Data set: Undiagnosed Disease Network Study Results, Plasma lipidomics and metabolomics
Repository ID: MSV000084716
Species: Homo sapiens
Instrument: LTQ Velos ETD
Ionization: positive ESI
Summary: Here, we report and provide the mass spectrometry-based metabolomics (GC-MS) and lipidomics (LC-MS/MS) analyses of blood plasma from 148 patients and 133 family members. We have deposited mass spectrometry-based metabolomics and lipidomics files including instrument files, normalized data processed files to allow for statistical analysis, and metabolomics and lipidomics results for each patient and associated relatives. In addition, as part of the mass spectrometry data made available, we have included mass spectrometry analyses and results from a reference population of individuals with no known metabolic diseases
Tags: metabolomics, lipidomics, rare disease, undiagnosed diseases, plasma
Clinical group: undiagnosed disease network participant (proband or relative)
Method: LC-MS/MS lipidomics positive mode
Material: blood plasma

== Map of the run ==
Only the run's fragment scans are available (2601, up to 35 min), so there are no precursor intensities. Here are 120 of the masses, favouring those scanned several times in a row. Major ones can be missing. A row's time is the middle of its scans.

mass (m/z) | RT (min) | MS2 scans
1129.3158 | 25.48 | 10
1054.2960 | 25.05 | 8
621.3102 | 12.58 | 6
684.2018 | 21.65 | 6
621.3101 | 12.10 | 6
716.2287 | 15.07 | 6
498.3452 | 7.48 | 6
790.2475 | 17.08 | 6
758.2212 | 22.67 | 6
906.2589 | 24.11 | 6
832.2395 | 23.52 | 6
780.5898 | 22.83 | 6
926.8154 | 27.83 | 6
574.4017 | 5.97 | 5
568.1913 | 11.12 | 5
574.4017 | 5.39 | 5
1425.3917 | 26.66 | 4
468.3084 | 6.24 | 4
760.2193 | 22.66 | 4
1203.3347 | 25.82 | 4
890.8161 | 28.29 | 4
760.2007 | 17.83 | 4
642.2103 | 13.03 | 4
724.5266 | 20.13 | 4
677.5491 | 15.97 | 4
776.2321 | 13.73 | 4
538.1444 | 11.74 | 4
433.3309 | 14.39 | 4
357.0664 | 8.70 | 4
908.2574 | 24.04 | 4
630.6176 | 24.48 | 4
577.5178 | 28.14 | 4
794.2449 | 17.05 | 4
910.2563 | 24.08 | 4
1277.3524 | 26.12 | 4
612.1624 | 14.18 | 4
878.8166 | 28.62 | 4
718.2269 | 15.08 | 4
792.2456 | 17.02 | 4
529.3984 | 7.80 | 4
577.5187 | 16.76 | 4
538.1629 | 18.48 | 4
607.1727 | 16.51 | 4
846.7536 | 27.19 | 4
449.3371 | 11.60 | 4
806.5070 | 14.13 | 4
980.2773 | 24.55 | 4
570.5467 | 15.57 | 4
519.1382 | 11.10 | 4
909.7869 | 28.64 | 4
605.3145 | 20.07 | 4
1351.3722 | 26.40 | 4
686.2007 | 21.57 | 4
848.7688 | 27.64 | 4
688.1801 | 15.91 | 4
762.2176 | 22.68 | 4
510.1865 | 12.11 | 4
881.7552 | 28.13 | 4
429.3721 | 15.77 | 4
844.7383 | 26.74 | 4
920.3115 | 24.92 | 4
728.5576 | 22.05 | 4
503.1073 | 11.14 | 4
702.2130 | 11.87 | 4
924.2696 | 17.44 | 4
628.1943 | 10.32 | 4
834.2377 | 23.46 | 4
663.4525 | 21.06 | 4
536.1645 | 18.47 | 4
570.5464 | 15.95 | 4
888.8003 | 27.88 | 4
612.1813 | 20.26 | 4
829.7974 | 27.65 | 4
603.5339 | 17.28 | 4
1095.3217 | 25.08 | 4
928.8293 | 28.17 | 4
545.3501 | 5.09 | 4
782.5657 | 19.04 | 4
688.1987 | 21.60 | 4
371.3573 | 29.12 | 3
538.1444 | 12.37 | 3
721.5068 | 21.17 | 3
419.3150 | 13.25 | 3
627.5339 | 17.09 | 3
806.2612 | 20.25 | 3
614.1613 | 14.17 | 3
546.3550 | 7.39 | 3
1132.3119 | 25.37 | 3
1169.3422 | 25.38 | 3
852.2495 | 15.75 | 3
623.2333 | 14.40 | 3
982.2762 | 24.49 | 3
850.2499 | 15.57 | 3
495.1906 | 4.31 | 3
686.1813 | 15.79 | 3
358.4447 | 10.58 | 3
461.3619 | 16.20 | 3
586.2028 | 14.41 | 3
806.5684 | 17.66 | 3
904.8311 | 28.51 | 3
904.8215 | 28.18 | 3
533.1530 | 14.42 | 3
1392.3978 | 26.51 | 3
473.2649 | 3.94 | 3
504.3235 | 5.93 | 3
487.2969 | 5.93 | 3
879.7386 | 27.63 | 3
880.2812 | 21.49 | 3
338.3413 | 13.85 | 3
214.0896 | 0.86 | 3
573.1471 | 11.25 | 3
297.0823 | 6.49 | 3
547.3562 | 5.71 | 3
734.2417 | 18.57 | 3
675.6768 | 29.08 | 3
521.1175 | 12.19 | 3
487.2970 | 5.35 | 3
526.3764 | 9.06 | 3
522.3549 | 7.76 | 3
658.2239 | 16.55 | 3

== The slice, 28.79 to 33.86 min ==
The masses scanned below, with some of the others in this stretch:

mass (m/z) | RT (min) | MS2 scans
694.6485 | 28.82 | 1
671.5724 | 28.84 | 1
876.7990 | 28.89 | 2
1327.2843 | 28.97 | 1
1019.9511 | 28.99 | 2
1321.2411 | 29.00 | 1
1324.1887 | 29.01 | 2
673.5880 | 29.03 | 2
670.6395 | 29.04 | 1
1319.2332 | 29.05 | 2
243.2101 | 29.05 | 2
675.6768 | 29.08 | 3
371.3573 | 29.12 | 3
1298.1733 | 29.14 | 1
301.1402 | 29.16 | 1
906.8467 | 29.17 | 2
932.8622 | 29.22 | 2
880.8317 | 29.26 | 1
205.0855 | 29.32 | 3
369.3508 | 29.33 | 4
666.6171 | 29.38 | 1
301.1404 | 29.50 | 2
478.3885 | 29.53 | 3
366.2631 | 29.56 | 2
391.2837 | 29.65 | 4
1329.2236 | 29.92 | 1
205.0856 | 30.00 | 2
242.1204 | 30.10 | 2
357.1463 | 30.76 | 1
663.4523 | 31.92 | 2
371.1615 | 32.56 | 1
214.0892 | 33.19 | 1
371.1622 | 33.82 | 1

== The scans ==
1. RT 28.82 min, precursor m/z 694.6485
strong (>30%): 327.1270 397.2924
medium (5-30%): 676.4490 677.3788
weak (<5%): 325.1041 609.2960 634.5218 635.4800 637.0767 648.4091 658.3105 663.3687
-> Tentative composition C47H84NO2+. A better scan would help confirm this. Some main peaks are unassigned, so the spectrum may be mixed.

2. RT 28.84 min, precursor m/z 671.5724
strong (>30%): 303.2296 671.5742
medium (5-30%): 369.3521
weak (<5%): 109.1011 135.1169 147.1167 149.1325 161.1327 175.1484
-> Tentatively the lipid CE 18:2 (C45H76O2, [M+Na]+).
Annotated peaks: 147.1167: C11H15+; 161.1327: C12H17+; 303.2296: C18H32NaO2+; 369.3521: C27H45+; 671.5742: C45H76NaO2+ precursor

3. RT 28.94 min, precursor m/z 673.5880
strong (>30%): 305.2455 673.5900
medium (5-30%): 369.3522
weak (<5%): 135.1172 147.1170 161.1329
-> Ion C45H78NaO2+, likely [M+Na]+ of C45H78O2; structure open. Class: Steroids and steroid derivatives.
Annotated peaks: 305.2455: C18H34NaO2+; 369.3522: C27H45+; 673.5900: C45H78NaO2+ precursor

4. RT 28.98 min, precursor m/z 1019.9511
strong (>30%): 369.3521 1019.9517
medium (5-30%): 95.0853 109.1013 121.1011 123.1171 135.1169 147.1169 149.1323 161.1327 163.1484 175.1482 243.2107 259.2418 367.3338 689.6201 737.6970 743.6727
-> Tentative composition C72H123O2+.
Annotated peaks: 95.0853: C7H11+; 109.1013: C8H13+; 121.1011: C9H13+; 123.1171: C9H15+; 135.1169: C10H15+; 147.1169: C11H15+; 149.1323: C11H17+; 161.1327: C12H17+; 163.1484: C12H19+; 175.1482: C13H19+; 243.2107: C18H27+; 259.2418: C19H31+; 369.3521: C27H45+; 737.6970: C54H89+; 743.6727: C52H87O2+; 1019.9517: C72H123O2+ precursor
Ranked candidates for C72H122O2 [M+H]+: CC(C)CCCC(C)C1CCC2C3CC=C4CC(CCCCCCCCC=CCCCCCCCC(=O)OC5CCC6(C)C(=CCC7C6CCC6(C)C(C(C)CCCC(C)C)CCC76)C5)CCC4(C)C3CCC12C 40%; none of these 60%

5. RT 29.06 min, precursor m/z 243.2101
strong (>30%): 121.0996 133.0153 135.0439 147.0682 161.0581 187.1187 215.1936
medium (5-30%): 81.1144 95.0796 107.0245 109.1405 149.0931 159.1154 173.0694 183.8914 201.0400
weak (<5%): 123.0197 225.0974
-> Composition C18H27+; not identified further. A better scan would help confirm this. Some main peaks are unassigned, so the spectrum may be mixed.

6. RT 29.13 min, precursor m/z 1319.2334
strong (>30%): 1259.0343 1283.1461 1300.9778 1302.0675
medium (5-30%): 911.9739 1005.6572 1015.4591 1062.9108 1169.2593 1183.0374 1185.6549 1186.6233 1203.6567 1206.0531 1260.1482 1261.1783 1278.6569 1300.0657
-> Composition C90H160NO4+; not identified further. This ion alone may not settle the call.

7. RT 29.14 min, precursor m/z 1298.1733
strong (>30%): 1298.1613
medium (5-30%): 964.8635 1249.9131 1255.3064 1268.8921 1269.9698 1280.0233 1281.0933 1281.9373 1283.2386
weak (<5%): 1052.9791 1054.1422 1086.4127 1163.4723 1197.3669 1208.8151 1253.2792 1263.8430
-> Tentative composition C90H153O4+. This ion alone may not settle the call.

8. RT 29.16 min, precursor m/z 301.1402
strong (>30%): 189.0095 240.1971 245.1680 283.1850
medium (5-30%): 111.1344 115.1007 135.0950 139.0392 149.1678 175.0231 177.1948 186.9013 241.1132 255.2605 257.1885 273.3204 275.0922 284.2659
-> Tentative composition C16H22NaO4+. A better scan would help confirm this. Some main peaks are unassigned, so the spectrum may be mixed.

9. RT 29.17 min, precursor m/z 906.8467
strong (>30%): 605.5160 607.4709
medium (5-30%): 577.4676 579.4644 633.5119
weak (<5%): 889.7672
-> Tentative composition C57H112NO6+. Some main peaks are unassigned, so the spectrum may be mixed.

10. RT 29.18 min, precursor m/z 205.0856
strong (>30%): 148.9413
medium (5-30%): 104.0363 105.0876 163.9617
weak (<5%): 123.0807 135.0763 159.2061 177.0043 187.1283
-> Composition C12H13O3+; not identified further. A better scan would help confirm this. Some main peaks are unassigned, so the spectrum may be mixed.

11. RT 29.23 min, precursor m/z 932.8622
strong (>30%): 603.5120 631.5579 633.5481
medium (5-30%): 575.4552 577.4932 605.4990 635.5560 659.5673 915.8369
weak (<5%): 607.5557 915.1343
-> Composition C59H114NO6+; not identified further. A better scan would help confirm this.

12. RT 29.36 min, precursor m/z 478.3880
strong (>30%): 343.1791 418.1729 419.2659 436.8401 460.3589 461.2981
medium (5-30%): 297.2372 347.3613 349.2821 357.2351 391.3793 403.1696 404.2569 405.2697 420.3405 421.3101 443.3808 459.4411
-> Tentative composition C29H52NO4+. A better scan would help confirm this. Some main peaks are unassigned, so the spectrum may be mixed.

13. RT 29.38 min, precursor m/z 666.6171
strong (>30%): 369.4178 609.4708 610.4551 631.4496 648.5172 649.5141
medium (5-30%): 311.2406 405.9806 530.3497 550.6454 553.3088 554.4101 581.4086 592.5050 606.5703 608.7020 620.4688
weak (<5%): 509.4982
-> Tentative composition C45H80NO2+. A better scan would help confirm this. Some main peaks are unassigned, so the spectrum may be mixed.

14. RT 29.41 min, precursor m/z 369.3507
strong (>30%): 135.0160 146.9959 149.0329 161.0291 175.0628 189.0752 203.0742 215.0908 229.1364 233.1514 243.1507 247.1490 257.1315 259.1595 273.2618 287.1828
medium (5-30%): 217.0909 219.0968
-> Composition C27H45+; not identified further. A better scan would help confirm this. Some main peaks are unassigned, so the spectrum may be mixed.

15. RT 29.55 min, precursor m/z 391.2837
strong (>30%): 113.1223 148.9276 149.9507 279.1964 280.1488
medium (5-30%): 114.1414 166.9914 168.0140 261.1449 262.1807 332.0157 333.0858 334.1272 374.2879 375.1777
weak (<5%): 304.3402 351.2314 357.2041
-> Tentative composition C24H39O4+. Some main peaks are unassigned, so the spectrum may be mixed.

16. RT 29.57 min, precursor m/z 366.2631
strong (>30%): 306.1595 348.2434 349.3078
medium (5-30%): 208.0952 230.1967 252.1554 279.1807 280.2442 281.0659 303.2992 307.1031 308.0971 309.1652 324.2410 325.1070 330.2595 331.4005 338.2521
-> Tentative composition C21H36NO4+. A better scan would help confirm this. Some main peaks are unassigned, so the spectrum may be mixed.

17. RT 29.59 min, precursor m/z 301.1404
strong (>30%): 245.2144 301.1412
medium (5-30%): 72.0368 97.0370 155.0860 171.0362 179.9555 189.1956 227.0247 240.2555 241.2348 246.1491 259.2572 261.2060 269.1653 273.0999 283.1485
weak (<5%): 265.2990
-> Tentative composition C16H22NaO4+. A better scan would help confirm this. Some main peaks are unassigned, so the spectrum may be mixed.

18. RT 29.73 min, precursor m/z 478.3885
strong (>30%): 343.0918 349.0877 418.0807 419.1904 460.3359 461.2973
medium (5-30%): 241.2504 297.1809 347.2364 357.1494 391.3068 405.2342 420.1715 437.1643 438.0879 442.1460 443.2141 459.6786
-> Tentative composition C29H52NO4+. A better scan would help confirm this. Some main peaks are unassigned, so the spectrum may be mixed.

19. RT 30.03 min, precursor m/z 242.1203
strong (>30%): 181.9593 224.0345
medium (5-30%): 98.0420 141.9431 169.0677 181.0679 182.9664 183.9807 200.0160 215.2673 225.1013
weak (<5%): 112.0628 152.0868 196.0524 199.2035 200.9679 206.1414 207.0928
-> Tentative composition C12H20NO2S+. A better scan would help confirm this. Some main peaks are unassigned, so the spectrum may be mixed.

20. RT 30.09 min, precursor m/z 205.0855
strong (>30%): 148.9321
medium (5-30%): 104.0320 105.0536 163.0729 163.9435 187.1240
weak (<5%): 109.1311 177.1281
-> Tentative composition C12H13O3+. A better scan would help confirm this. Some main peaks are unassigned, so the spectrum may be mixed.

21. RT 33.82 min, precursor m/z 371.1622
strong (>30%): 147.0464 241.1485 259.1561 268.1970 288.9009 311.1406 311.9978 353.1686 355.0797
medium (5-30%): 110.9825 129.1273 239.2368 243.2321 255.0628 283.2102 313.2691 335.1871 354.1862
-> Precursor loses HCl to 335.1871, C2H4O2 to 311.1406. Fragments with one fitting formula: 129.1273 C8H17O+.

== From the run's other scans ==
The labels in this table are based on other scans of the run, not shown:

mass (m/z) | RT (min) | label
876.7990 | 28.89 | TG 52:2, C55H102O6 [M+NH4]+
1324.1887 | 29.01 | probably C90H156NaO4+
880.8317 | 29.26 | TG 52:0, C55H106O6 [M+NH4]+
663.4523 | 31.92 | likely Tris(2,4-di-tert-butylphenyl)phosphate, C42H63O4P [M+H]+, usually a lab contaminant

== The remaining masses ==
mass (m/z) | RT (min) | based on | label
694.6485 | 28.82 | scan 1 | tentatively C47H84NO2+ (the spectrum may be mixed)
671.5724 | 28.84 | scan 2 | tentatively CE 18:2, C45H76O2 [M+Na]+
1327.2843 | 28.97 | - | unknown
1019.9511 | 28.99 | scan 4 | tentatively C72H123O2+
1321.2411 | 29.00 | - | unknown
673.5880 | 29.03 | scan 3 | probably C45H78O2 [M+Na]+
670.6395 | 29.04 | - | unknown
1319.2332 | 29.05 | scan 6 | probably C90H160NO4+
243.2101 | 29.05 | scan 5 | probably C18H27+ (the spectrum may be mixed)
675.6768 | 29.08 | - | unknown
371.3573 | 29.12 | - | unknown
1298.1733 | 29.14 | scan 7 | tentatively C90H153O4+
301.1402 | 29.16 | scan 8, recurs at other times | tentatively C16H22NaO4+ (the spectrum may be mixed) (perhaps background, or a peak's tail)
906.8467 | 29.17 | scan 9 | tentatively C57H112NO6+ (the spectrum may be mixed)
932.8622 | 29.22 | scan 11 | probably C59H114NO6+
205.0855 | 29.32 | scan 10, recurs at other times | probably C12H13O3+ (the spectrum may be mixed) (perhaps background, or a peak's tail)
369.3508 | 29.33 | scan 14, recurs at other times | probably C27H45+ (the spectrum may be mixed) (perhaps background, or a peak's tail)
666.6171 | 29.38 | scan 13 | tentatively C45H80NO2+ (the spectrum may be mixed)
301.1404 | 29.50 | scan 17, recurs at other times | tentatively C16H22NaO4+ (the spectrum may be mixed) (perhaps background, or a peak's tail)
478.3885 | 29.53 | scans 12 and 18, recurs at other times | tentatively C29H52NO4+ (the spectrum may be mixed) (perhaps background, or a peak's tail)
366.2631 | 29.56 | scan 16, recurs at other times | tentatively C21H36NO4+ (the spectrum may be mixed) (perhaps background, or a peak's tail)
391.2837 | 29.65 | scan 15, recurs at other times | tentatively C24H39O4+ (the spectrum may be mixed) (perhaps background, or a peak's tail)
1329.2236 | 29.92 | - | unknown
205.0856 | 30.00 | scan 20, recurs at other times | tentatively C12H13O3+ (the spectrum may be mixed) (perhaps background, or a peak's tail)
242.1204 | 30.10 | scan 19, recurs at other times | tentatively C12H20NO2S+ (the spectrum may be mixed) (perhaps background, or a peak's tail)
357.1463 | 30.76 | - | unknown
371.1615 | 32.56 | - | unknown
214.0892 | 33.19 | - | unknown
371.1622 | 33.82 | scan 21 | unknown